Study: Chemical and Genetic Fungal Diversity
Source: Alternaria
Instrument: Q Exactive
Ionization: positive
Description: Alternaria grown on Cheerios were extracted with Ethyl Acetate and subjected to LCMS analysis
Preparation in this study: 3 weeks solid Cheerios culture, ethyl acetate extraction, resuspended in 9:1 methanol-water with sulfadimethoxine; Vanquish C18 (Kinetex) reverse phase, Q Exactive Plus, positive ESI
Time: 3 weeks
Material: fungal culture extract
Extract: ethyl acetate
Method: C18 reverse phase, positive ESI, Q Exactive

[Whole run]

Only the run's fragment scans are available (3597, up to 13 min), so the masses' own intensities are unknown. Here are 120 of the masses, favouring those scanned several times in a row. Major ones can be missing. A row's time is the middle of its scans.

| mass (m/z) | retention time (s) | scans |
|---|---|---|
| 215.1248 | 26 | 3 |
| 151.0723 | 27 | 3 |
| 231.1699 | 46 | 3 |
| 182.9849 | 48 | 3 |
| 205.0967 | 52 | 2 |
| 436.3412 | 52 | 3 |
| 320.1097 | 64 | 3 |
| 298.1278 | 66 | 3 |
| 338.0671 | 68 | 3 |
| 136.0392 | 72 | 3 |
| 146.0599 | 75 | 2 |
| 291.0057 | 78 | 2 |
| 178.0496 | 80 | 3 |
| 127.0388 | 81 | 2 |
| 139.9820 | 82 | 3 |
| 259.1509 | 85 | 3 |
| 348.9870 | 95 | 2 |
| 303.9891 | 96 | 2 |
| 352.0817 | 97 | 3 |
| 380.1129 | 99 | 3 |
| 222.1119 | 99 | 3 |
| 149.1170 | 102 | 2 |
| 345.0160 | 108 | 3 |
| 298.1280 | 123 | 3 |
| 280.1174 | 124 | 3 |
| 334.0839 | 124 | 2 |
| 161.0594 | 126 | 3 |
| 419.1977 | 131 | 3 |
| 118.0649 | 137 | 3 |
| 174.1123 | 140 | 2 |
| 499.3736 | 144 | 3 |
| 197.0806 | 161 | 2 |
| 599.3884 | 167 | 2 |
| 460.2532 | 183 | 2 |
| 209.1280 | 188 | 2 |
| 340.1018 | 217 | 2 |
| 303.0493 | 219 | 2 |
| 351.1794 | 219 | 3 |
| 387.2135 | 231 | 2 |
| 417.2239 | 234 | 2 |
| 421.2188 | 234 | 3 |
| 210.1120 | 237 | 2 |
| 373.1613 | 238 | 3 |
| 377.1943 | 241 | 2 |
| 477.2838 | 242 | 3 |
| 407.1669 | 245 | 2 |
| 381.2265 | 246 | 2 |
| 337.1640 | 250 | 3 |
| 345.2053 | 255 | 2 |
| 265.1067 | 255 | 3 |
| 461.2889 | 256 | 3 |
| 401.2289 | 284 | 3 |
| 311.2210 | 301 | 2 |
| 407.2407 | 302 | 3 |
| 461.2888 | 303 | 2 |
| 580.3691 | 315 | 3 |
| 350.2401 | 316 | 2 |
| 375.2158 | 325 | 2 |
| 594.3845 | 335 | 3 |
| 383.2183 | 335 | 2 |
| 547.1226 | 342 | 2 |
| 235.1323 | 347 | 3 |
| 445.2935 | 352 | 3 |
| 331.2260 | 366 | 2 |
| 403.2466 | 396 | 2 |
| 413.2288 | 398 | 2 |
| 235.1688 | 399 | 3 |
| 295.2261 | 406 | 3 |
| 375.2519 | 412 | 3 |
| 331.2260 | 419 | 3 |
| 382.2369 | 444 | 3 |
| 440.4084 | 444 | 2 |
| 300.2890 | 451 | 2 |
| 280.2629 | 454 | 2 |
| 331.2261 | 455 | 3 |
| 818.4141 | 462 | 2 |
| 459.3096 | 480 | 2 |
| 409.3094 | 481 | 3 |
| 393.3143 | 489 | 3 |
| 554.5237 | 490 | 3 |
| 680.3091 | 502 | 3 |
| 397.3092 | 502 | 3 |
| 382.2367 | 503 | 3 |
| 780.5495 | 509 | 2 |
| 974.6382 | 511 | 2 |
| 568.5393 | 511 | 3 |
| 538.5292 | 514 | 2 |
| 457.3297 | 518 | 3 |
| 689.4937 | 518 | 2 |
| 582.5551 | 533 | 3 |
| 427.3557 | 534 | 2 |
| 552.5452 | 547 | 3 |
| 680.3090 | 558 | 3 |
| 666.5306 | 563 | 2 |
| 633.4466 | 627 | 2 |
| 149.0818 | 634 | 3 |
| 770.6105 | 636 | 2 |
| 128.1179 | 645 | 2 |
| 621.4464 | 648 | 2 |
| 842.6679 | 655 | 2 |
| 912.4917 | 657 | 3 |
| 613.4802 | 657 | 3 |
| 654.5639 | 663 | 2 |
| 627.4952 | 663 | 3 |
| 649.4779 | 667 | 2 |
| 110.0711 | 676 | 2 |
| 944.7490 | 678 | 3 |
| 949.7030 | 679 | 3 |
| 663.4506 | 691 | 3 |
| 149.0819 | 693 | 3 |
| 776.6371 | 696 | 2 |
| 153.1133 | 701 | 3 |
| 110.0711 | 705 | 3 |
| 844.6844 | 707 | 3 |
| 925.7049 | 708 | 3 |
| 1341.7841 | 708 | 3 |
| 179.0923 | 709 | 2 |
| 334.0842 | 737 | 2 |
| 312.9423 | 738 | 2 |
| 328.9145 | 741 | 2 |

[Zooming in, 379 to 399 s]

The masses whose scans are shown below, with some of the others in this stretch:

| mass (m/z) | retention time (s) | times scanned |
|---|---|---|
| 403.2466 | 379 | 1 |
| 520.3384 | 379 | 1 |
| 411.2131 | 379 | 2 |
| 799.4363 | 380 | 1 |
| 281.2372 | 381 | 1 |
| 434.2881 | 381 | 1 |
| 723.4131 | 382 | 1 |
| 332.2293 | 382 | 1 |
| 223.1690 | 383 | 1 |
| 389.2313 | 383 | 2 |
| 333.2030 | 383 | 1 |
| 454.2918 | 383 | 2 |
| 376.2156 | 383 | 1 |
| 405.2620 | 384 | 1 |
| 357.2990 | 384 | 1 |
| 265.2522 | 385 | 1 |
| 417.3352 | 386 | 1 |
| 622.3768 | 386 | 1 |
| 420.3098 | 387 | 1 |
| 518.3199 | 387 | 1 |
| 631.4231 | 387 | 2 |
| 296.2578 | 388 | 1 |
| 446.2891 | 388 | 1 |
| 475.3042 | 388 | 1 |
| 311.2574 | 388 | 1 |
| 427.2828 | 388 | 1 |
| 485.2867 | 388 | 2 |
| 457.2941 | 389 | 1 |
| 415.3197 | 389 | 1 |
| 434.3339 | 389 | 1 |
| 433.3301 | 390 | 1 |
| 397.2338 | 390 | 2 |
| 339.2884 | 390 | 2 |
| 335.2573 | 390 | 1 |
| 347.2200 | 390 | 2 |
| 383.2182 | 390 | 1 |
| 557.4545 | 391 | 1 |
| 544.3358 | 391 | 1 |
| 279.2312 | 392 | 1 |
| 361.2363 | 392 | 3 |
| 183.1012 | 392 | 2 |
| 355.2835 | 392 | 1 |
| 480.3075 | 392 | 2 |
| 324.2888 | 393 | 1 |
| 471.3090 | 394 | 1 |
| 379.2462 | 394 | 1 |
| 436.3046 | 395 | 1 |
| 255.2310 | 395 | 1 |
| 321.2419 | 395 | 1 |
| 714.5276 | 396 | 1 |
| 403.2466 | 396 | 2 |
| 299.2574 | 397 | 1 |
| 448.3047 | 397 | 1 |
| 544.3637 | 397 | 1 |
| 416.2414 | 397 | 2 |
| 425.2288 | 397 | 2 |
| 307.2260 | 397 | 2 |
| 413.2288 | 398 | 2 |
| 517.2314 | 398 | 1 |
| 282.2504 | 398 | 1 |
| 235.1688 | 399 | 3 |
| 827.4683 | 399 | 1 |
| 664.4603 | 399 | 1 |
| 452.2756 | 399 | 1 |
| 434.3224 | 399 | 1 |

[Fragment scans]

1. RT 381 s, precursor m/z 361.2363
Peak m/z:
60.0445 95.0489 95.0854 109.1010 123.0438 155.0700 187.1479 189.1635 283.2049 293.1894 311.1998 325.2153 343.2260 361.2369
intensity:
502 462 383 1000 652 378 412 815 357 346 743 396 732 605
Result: Composition C22H33O4+; not identified further. Confidence 1.00.
Annotated peaks:
361.2369: C22H33O4+ (precursor)
343.2260: C22H31O3+ loss of H2O
325.2153: C22H29O2+ loss of 2 H2O
311.1998: C21H27O2+
293.1894: C21H25O+
283.2049: C20H27O+ loss of C2H6O3
189.1635: C14H21+ loss of C8H12O4
187.1479: C14H19+ loss of C8H14O4
155.0700: C8H11O3+
123.0438: C7H7O2+
109.1010: C8H13+
95.0854: C7H11+
95.0489: C6H7O+

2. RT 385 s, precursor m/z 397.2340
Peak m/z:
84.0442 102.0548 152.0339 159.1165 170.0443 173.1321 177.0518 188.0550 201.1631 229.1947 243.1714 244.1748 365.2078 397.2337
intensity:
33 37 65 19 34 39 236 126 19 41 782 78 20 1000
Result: Ion C23H34NaO4+, likely [M+Na]+ of C23H34O4; structure open. Confidence 0.98. Class: Prenol lipids.
Annotated peaks:
397.2337: C23H34NaO4+ (precursor)
243.1714: C15H24NaO+ loss of C8H10O3
229.1947: C17H25+ loss of C6H9NaO4
177.0518: C8H10NaO3+
173.1321: C13H17+

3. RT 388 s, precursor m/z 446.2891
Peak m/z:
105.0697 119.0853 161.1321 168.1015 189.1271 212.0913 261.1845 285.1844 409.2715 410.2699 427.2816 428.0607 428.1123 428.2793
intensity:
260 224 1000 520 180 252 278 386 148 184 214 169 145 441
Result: Composition C26H40NO5+; not identified further. Confidence 0.98.
Annotated peaks:
428.2793: C26H38NO4+ loss of H2O
285.1844: C19H25O2+ loss of C7H15NO3
261.1845: C17H25O2+ loss of C9H15NO3
212.0913: C10H14NO4+
189.1271: C13H17O+
168.1015: C9H14NO2+
161.1321: C12H17+
119.0853: C9H11+
105.0697: C8H9+

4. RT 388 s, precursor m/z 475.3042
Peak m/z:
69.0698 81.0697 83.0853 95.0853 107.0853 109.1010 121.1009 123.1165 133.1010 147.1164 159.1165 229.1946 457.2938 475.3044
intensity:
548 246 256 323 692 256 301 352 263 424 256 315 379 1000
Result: Composition C28H43O6+; not identified further. Confidence 0.99.
Annotated peaks:
475.3044: C28H43O6+ (precursor)
457.2938: C28H41O5+ loss of H2O
229.1946: C17H25+
159.1165: C12H15+
147.1164: C11H15+
133.1010: C10H13+
123.1165: C9H15+
109.1010: C8H13+
107.0853: C8H11+
95.0853: C7H11+
83.0853: C6H11+
81.0697: C6H9+
69.0698: C5H9+

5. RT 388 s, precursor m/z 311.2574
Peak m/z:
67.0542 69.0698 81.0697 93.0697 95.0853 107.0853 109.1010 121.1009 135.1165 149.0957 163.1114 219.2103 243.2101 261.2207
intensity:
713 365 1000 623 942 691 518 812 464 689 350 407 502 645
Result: Composition C19H35O3+; not identified further. Confidence 1.00.
Annotated peaks:
261.2207: C18H29O+
243.2101: C18H27+
219.2103: C16H27+ loss of C3H8O3
163.1114: C11H15O+
149.0957: C10H13O+
135.1165: C10H15+ loss of C9H20O3
109.1010: C8H13+
107.0853: C8H11+
95.0853: C7H11+
93.0697: C7H9+
81.0697: C6H9+
69.0698: C5H9+
67.0542: C5H7+

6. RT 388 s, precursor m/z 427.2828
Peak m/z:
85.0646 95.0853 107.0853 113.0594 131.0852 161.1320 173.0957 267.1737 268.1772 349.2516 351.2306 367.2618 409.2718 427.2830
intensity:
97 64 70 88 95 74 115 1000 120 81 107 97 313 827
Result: Composition C27H39O4+; not identified further. Confidence 0.99.
Annotated peaks:
427.2830: C27H39O4+ (precursor)
409.2718: C27H37O3+ loss of H2O
367.2618: C25H35O2+ loss of C2H4O2
351.2306: C24H31O2+ loss of C3H8O2
349.2516: C25H33O+ loss of C2H6O3
267.1737: C19H23O+ loss of C8H16O3
173.0957: C12H13O+
161.1320: C12H17+
131.0852: C10H11+
113.0594: C6H9O2+
107.0853: C8H11+
95.0853: C7H11+
85.0646: C5H9O+

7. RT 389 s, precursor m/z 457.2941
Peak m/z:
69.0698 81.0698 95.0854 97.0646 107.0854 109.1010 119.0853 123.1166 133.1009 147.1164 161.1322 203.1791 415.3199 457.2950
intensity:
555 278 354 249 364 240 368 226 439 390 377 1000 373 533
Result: Composition C28H41O5+; not identified further. Confidence 0.99.
Annotated peaks:
457.2950: C28H41O5+ (precursor)
203.1791: C15H23+
161.1322: C12H17+
147.1164: C11H15+
133.1009: C10H13+
123.1166: C9H15+
119.0853: C9H11+
109.1010: C8H13+
107.0854: C8H11+
97.0646: C6H9O+
95.0854: C7H11+
81.0698: C6H9+
69.0698: C5H9+

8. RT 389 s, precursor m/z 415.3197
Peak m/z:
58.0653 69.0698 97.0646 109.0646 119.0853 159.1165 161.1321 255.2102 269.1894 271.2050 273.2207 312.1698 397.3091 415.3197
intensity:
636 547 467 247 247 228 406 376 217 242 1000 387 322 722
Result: Ion C27H43O3+, likely [M+H]+ of C27H42O3; structure open. Confidence 0.82.
Annotated peaks:
415.3197: C27H43O3+ (precursor)
397.3091: C27H41O2+ loss of H2O
273.2207: C19H29O+ loss of C8H14O2
271.2050: C19H27O+ loss of C8H16O2
269.1894: C19H25O+ loss of C8H18O2
255.2102: C19H27+ loss of C8H16O3
161.1321: C12H17+
159.1165: C12H15+
119.0853: C9H11+
109.0646: C7H9O+
97.0646: C6H9O+
69.0698: C5H9+
Structure candidates for C27H42O3 [M+H]+, most likely first:
0.17 Smilagenone, CC1CCC2(OC1)OC1CC3C4CCC5CC(=O)CCC5(C)C4CCC3(C)C1C2C
0.83 not listed

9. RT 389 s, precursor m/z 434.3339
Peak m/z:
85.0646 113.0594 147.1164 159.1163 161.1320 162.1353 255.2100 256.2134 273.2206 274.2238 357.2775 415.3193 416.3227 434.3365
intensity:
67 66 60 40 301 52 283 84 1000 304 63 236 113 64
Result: Small ions: 161.1320 C12H17+, 147.1164 C11H15+, 113.0594 C6H9O2+, 85.0646 C5H9O+.

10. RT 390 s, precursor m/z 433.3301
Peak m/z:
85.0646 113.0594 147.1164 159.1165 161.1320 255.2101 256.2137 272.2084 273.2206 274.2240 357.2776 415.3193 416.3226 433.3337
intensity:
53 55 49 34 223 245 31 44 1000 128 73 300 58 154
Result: Ion C27H45O4+, likely [M+H]+ of C27H44O4; structure open. Confidence 0.96.
Annotated peaks:
433.3337: C27H45O4+ (precursor)
415.3193: C27H43O3+ loss of H2O
357.2776: C24H37O2+ loss of C3H8O2
273.2206: C19H29O+ loss of C8H16O3
255.2101: C19H27+ loss of C8H18O4
161.1320: C12H17+
147.1164: C11H15+
113.0594: C6H9O2+
85.0646: C5H9O+

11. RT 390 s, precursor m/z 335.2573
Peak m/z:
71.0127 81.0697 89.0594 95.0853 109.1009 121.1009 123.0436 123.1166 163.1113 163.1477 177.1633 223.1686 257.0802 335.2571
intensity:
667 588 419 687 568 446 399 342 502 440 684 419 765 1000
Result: Composition C21H35O3+; not identified further. Confidence 1.00.
Annotated peaks:
335.2571: C21H35O3+ (precursor)
223.1686: C14H23O2+ loss of C7H12O
177.1633: C13H21+ loss of C8H14O3
163.1477: C12H19+ loss of C9H16O3
163.1113: C11H15O+ loss of C10H20O2
123.1166: C9H15+
123.0436: C7H7O2+
109.1009: C8H13+
95.0853: C7H11+
81.0697: C6H9+
71.0127: C3H3O2+

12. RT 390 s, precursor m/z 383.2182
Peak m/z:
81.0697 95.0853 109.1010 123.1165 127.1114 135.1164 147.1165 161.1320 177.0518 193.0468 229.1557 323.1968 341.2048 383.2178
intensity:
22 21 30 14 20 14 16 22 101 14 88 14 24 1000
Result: Ion C22H32NaO4+, likely [M+Na]+ of C22H32O4; structure open. Confidence 0.97.
Annotated peaks:
383.2178: C22H32NaO4+ (precursor)
323.1968: C20H28NaO2+ loss of C2H4O2
229.1557: C14H22NaO+ loss of C8H10O3
193.0468: C8H10NaO4+ loss of C14H22
177.0518: C8H10NaO3+
161.1320: C12H17+
147.1165: C11H15+
135.1164: C10H15+
127.1114: C8H15O+
123.1165: C9H15+
109.1010: C8H13+
95.0853: C7H11+
81.0697: C6H9+

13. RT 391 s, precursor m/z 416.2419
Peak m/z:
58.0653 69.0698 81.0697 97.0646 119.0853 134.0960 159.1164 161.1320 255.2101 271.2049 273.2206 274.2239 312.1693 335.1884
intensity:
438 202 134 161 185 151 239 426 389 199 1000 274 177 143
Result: Ion C24H34NO5+, likely [M+H]+ of C24H33NO5; structure open. Confidence 0.78.
Annotated peaks:
335.1884: C22H25NO2+•
273.2206: C19H29O+ loss of C5H5NO4
271.2049: C19H27O+ loss of C5H7NO4
255.2101: C19H27+ loss of C5H7NO5
161.1320: C12H17+
159.1164: C12H15+
134.0960: C9H12N+
119.0853: C9H11+
97.0646: C6H9O+
81.0697: C6H9+
69.0698: C5H9+
58.0653: C3H8N+

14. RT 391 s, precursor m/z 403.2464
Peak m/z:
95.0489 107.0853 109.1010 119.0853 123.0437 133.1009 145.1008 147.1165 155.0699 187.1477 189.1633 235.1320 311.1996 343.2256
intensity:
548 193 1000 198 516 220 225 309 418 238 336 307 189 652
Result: Ion C24H35O5+, likely [M+H]+ of C24H34O5; structure open. Confidence 0.80. Class: Prenol lipids.
Annotated peaks:
343.2256: C22H31O3+ loss of C2H4O2
311.1996: C21H27O2+ loss of C3H8O3
235.1320: C14H19O3+ loss of C10H16O2
189.1633: C14H21+
187.1477: C14H19+
155.0699: C8H11O3+
147.1165: C11H15+
145.1008: C11H13+
133.1009: C10H13+
123.0437: C7H7O2+
119.0853: C9H11+
109.1010: C8H13+
107.0853: C8H11+
95.0489: C6H7O+

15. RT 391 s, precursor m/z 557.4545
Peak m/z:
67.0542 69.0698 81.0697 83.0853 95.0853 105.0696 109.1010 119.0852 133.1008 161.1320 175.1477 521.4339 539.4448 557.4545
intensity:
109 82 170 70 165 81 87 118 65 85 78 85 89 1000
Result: Precursor ion composition C36H61O4+; no structure assigned.
Annotated peaks:
557.4545: C36H61O4+ (precursor)
539.4448: C36H59O3+ loss of H2O
521.4339: C36H57O2+ loss of 2 H2O
175.1477: C13H19+
161.1320: C12H17+
133.1008: C10H13+
119.0852: C9H11+
109.1010: C8H13+
105.0696: C8H9+
95.0853: C7H11+
83.0853: C6H11+
81.0697: C6H9+
69.0698: C5H9+
67.0542: C5H7+

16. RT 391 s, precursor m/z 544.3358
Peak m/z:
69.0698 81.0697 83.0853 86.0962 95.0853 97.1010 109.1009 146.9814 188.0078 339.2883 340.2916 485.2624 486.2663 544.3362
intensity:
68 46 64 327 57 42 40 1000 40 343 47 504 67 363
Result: [M+Na]+ of LPC 18:1, C26H52NO7P. Confidence 0.91.
Annotated peaks:
544.3362: C26H52NNaO7P+ (precursor)
485.2624: C23H43NaO7P+ loss of C3H9N
339.2883: C21H39O3+
146.9814: C2H5NaO4P+
109.1009: C8H13+
97.1010: C7H13+
95.0853: C7H11+
86.0962: C5H12N+
83.0853: C6H11+
81.0697: C6H9+
69.0698: C5H9+

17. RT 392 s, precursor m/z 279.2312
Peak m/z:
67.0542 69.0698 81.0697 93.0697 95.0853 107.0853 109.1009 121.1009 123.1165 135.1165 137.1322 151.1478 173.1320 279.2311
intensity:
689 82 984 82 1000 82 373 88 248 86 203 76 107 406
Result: Composition C18H31O2+; not identified further. Confidence 1.00. Class: Fatty Acyls.
Annotated peaks:
279.2311: C18H31O2+ (precursor)
151.1478: C11H19+ loss of C7H12O2
137.1322: C10H17+ loss of C8H14O2
135.1165: C10H15+ loss of C8H16O2
123.1165: C9H15+ loss of C9H16O2
109.1009: C8H13+ loss of C10H18O2
107.0853: C8H11+ loss of C10H20O2
95.0853: C7H11+ loss of C11H20O2
93.0697: C7H9+ loss of C11H22O2
81.0697: C6H9+ loss of C12H22O2
69.0698: C5H9+
67.0542: C5H7+

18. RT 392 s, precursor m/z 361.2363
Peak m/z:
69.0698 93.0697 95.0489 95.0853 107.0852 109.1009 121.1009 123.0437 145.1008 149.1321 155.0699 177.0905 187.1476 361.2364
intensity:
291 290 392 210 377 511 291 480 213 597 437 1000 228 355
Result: Composition C22H33O4+; not identified further. Confidence 1.00.
Annotated peaks:
361.2364: C22H33O4+ (precursor)
187.1476: C14H19+ loss of C8H14O4
177.0905: C11H13O2+ loss of C11H20O2
155.0699: C8H11O3+
149.1321: C11H17+
145.1008: C11H13+
123.0437: C7H7O2+
109.1009: C8H13+
107.0852: C8H11+
95.0853: C7H11+
95.0489: C6H7O+
93.0697: C7H9+
69.0698: C5H9+

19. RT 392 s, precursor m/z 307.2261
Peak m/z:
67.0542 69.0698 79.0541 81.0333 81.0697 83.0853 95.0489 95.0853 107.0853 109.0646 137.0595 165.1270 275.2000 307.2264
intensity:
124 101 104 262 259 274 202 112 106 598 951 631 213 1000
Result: Composition C19H31O3+; not identified further. Confidence 1.00.
Annotated peaks:
307.2264: C19H31O3+ (precursor)
275.2000: C18H27O2+ loss of CH4O
165.1270: C11H17O+ loss of C8H14O2
137.0595: C8H9O2+ loss of C11H22O
109.0646: C7H9O+ loss of C12H22O2
107.0853: C8H11+
95.0853: C7H11+
95.0489: C6H7O+
83.0853: C6H11+
81.0697: C6H9+
81.0333: C5H5O+
79.0541: C6H7+
69.0698: C5H9+
67.0542: C5H7+

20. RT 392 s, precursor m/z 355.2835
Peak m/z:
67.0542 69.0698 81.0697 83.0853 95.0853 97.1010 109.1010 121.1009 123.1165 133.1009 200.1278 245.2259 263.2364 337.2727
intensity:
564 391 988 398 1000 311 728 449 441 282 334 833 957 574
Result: Ion C21H39O4+, likely [M+H]+ of C21H38O4; structure open. Confidence 0.97.
Annotated peaks:
337.2727: C21H37O3+ loss of H2O
263.2364: C18H31O+ loss of C3H8O3
245.2259: C18H29+
133.1009: C10H13+
123.1165: C9H15+
109.1010: C8H13+
97.1010: C7H13+
95.0853: C7H11+
83.0853: C6H11+
81.0697: C6H9+
69.0698: C5H9+
67.0542: C5H7+

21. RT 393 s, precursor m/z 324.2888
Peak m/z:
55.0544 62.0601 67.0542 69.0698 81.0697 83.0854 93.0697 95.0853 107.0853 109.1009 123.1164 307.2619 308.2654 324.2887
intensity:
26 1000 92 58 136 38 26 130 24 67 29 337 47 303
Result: [M+H]+ of NAE 18:2, C20H37NO2. Confidence 0.96.
Annotated peaks:
324.2887: C20H38NO2+ (precursor)
307.2619: C20H35O2+ loss of NH3
109.1009: C8H13+
95.0853: C7H11+
81.0697: C6H9+
69.0698: C5H9+
67.0542: C5H7+
62.0601: C2H8NO+

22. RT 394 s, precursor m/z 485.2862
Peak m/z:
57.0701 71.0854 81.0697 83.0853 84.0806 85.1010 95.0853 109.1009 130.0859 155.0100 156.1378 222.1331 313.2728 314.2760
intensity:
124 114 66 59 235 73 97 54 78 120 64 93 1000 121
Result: Small ions: 156.1378 C9H18NO+, 130.0859 C6H12NO2+, 109.1009 C8H13+, 95.0853 C7H11+, 85.1010 C6H13+, 84.0806 C5H10N+, 83.0853 C6H11+, 81.0697 C6H9+, 71.0854 C5H11+, 57.0701 C4H9+. Often a marker: 84.0806 (lysine or pipecolate immonium); isomers are possible.

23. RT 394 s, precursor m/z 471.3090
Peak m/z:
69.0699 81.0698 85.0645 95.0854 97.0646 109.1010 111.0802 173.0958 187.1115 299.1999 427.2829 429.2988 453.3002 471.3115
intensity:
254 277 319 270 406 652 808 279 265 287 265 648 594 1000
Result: Composition C29H43O5+; not identified further. Confidence 0.98.
Annotated peaks:
471.3115: C29H43O5+ (precursor)
453.3002: C29H41O4+ loss of H2O
429.2988: C27H41O4+ loss of C2H2O
427.2829: C27H39O4+ loss of C2H4O
299.1999: C20H27O2+ loss of C9H16O3
187.1115: C13H15O+
173.0958: C12H13O+
111.0802: C7H11O+
109.1010: C8H13+
97.0646: C6H9O+
95.0854: C7H11+
85.0645: C5H9O+
81.0698: C6H9+
69.0699: C5H9+

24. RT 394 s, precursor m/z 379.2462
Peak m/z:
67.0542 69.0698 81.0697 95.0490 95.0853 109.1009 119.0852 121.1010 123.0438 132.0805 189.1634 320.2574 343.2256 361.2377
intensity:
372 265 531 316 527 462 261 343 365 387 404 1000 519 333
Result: Ion C22H35O5+, likely [M+H]+ of C22H34O5; structure open. Confidence 0.94.
Annotated peaks:
361.2377: C22H33O4+ loss of H2O
343.2256: C22H31O3+ loss of 2 H2O
189.1634: C14H21+ loss of C8H14O5
123.0438: C7H7O2+
119.0852: C9H11+
109.1009: C8H13+
95.0853: C7H11+
95.0490: C6H7O+
81.0697: C6H9+
69.0698: C5H9+
67.0542: C5H7+

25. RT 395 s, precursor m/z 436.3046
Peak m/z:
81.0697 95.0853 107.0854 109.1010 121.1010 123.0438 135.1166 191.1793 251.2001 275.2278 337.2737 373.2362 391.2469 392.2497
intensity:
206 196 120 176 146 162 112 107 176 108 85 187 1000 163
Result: Ion C25H42NO5+, likely [M+NH4]+ of C25H38O5; structure open. Confidence 0.77.
Annotated peaks:
391.2469: C23H35O5+ loss of C2H7N
373.2362: C23H33O4+
337.2737: C21H37O3+ loss of C4H5NO2
251.2001: C16H27O2+ loss of C9H15NO3
191.1793: C14H23+
135.1166: C10H15+
123.0438: C7H7O2+
109.1010: C8H13+
107.0854: C8H11+
95.0853: C7H11+
81.0697: C6H9+

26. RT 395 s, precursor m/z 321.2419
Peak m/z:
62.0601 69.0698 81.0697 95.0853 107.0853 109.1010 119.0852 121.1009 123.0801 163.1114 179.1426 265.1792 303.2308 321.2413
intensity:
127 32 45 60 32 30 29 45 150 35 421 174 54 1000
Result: Tentatively the lipid FA 20:4;O (C20H32O3, [M+H]+). Confidence 0.52.
Annotated peaks:
321.2413: C20H33O3+ (precursor)
303.2308: C20H31O2+ loss of H2O
265.1792: C16H25O3+ loss of C4H8
179.1426: C12H19O+ loss of C8H14O2
163.1114: C11H15O+ loss of C9H18O2
123.0801: C8H11O+ loss of C12H22O2
119.0852: C9H11+
109.1010: C8H13+
107.0853: C8H11+
95.0853: C7H11+
81.0697: C6H9+
69.0698: C5H9+

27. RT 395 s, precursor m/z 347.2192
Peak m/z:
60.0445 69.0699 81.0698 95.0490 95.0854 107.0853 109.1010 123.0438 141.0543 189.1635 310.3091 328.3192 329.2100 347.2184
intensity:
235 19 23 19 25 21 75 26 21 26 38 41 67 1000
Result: Small ions: 141.0543 C7H9O3+, 123.0438 C7H7O2+, 109.1010 C8H13+, 107.0853 C8H11+, 95.0854 C7H11+, 95.0490 C6H7O+, 81.0698 C6H9+, 69.0699 C5H9+, 60.0445 C2H6NO+.

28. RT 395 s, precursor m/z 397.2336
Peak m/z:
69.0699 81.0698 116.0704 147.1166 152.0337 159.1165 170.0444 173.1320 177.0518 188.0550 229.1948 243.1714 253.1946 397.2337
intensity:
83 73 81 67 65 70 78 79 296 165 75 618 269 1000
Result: Ion C23H34NaO4+, likely [M+Na]+ of C23H34O4; structure open. Confidence 0.96.
Annotated peaks:
397.2337: C23H34NaO4+ (precursor)
253.1946: C19H25+ loss of C4H9NaO4
243.1714: C15H24NaO+ loss of C8H10O3
229.1948: C17H25+ loss of C6H9NaO4
177.0518: C8H10NaO3+
173.1320: C13H17+
159.1165: C12H15+
147.1166: C11H15+
81.0698: C6H9+
69.0699: C5H9+

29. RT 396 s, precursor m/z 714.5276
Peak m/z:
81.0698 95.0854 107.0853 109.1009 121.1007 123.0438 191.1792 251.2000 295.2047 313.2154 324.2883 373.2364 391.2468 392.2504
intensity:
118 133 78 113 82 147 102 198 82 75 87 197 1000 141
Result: Ranked ion formulas (unconfirmed): C43H72NO7+ 0.67. If right, neutral C43H71NO7, [M+H]+. If C43H72NO7+: assigned product ions: 391.2468 C23H35O5+, 373.2364 C23H33O4+, 324.2883 C20H38NO2+, 313.2154 C21H29O2+, 295.2047 C21H27O+, 251.2000 C16H27O2+, 191.1792 C14H23+, 123.0438 C7H7O2+, 109.1009 C8H13+, 107.0853 C8H11+, 95.0854 C7H11+, 81.0698 C6H9+.

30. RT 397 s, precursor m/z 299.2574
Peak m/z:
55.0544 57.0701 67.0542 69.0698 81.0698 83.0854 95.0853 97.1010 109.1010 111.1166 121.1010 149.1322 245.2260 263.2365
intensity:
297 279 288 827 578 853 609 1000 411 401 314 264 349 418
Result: Composition C18H35O3+; not identified further. Confidence 1.00.
Annotated peaks:
263.2365: C18H31O+ loss of 2 H2O
245.2260: C18H29+ loss of 3 H2O
149.1322: C11H17+
111.1166: C8H15+ loss of C10H20O3
109.1010: C8H13+ loss of C10H22O3
97.1010: C7H13+
95.0853: C7H11+
83.0854: C6H11+
81.0698: C6H9+
69.0698: C5H9+
67.0542: C5H7+
57.0701: C4H9+
55.0544: C4H7+

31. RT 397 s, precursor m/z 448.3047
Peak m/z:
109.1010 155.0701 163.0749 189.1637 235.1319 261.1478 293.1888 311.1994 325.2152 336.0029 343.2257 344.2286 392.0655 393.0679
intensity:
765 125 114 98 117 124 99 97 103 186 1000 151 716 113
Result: Ion C26H42NO5+, likely [M+NH4]+ of C26H38O5; structure open. Confidence 0.98.
Annotated peaks:
343.2257: C22H31O3+ loss of C4H11NO2
261.1478: C16H21O3+ loss of C10H21NO2
235.1319: C14H19O3+
189.1637: C14H21+
163.0749: C10H11O2+
155.0701: C8H11O3+
109.1010: C8H13+

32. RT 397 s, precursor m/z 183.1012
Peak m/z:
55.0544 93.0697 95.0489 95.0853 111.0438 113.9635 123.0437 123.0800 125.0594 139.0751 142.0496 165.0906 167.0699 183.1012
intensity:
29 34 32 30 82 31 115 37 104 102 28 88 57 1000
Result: Ion C10H15O3+, likely [M+H]+ of C10H14O3; structure open. Confidence 0.87.
Annotated peaks:
183.1012: C10H15O3+ (precursor)
167.0699: C9H11O3+ loss of CH4
165.0906: C10H13O2+ loss of H2O
139.0751: C8H11O2+ loss of C2H4O
125.0594: C7H9O2+ loss of C3H6O
123.0800: C8H11O+ loss of C2H4O2
123.0437: C7H7O2+ loss of C3H8O
111.0438: C6H7O2+ loss of C4H8O
95.0853: C7H11+ loss of C3H4O3
95.0489: C6H7O+ loss of C4H8O2
93.0697: C7H9+ loss of C3H6O3
55.0544: C4H7+ loss of C6H8O3

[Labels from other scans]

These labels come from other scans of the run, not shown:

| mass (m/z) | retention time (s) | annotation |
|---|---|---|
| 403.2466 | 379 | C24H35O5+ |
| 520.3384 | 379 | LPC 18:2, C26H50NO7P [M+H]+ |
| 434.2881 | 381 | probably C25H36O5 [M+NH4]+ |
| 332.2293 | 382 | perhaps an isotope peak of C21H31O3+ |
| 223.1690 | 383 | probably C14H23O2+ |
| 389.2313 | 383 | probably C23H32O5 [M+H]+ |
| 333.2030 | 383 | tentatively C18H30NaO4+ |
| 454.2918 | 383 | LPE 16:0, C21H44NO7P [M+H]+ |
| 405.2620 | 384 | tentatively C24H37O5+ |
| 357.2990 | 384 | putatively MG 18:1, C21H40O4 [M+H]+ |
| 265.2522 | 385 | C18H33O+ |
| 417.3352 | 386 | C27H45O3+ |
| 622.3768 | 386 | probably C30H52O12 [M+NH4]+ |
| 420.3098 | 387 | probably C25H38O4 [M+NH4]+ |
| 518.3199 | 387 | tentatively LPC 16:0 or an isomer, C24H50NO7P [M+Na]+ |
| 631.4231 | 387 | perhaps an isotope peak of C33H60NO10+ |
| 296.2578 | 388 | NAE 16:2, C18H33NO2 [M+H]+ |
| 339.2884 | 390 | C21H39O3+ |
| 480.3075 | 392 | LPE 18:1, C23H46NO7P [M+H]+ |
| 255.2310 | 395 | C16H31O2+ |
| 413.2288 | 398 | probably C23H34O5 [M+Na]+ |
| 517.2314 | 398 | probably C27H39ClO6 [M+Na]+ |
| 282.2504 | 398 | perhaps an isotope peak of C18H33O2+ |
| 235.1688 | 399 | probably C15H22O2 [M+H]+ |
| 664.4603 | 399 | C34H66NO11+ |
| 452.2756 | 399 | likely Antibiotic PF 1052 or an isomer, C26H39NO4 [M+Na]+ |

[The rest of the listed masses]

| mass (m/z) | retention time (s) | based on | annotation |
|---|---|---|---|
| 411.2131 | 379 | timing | probably [M+Na]+ of the molecule that gives 389.2313 (C23H32O5) |
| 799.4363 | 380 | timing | probably [2M+Na]+ of the molecule that gives 389.2313 (C23H32O5) |
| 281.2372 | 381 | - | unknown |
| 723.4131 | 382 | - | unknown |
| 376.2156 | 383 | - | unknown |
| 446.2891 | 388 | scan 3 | C26H40NO5+ |
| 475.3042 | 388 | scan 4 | C28H43O6+ |
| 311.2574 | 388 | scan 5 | C19H35O3+ |
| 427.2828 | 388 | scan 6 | C27H39O4+ |
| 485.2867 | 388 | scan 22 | unknown |
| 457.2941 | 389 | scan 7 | C28H41O5+ |
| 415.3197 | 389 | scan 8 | probably C27H42O3 [M+H]+ |
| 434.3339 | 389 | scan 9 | unknown |
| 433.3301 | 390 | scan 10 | probably C27H44O4 [M+H]+ |
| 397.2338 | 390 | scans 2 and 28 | probably C23H34O4 [M+Na]+ |
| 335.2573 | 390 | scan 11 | C21H35O3+ |
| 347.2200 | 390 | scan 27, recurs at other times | unknown (perhaps background, or a peak's tail) |
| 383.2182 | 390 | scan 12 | probably C22H32O4 [M+Na]+ |
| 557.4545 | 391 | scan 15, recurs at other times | C36H61O4+ (perhaps background, or a peak's tail) |
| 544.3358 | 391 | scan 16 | LPC 18:1, C26H52NO7P [M+Na]+ |
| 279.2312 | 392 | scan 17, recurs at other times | C18H31O2+ (perhaps background, or a peak's tail) |
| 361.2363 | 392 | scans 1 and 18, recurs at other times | C22H33O4+ (perhaps background, or a peak's tail) |
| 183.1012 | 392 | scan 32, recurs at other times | probably C10H14O3 [M+H]+ (perhaps background, or a peak's tail) |
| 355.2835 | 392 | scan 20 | probably C21H38O4 [M+H]+ |
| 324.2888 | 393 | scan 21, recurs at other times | NAE 18:2, C20H37NO2 [M+H]+ (perhaps background, or a peak's tail) |
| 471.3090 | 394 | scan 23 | C29H43O5+ |
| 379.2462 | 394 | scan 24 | probably C22H34O5 [M+H]+ |
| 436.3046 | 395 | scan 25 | probably C25H38O5 [M+NH4]+ |
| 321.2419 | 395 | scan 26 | tentatively FA 20:4;O, C20H32O3 [M+H]+ |
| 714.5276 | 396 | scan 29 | unknown |
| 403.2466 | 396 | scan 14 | probably C24H34O5 [M+H]+ |
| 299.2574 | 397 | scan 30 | C18H35O3+ |
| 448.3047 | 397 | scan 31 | probably C26H38O5 [M+NH4]+ |
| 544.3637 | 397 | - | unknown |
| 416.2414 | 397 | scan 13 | probably C24H33NO5 [M+H]+ |
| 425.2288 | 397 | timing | probably [M+Na]+ of the molecule that gives 403.2466 (C24H34O5) |
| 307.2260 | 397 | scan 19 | C19H31O3+ |
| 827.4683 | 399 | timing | probably [2M+Na]+ of the molecule that gives 403.2466 (C24H34O5) |
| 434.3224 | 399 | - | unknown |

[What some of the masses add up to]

- At 383 s, 3 masses probably come from one molecule, C23H32O5: 389.2313 [M+H]+, 411.2131 [M+Na]+ and 799.4363 [2M+Na]+.
- At 396 s, 3 masses probably come from one molecule, C24H34O5: 403.2466 [M+H]+, 425.2288 [M+Na]+ and 827.4683 [2M+Na]+.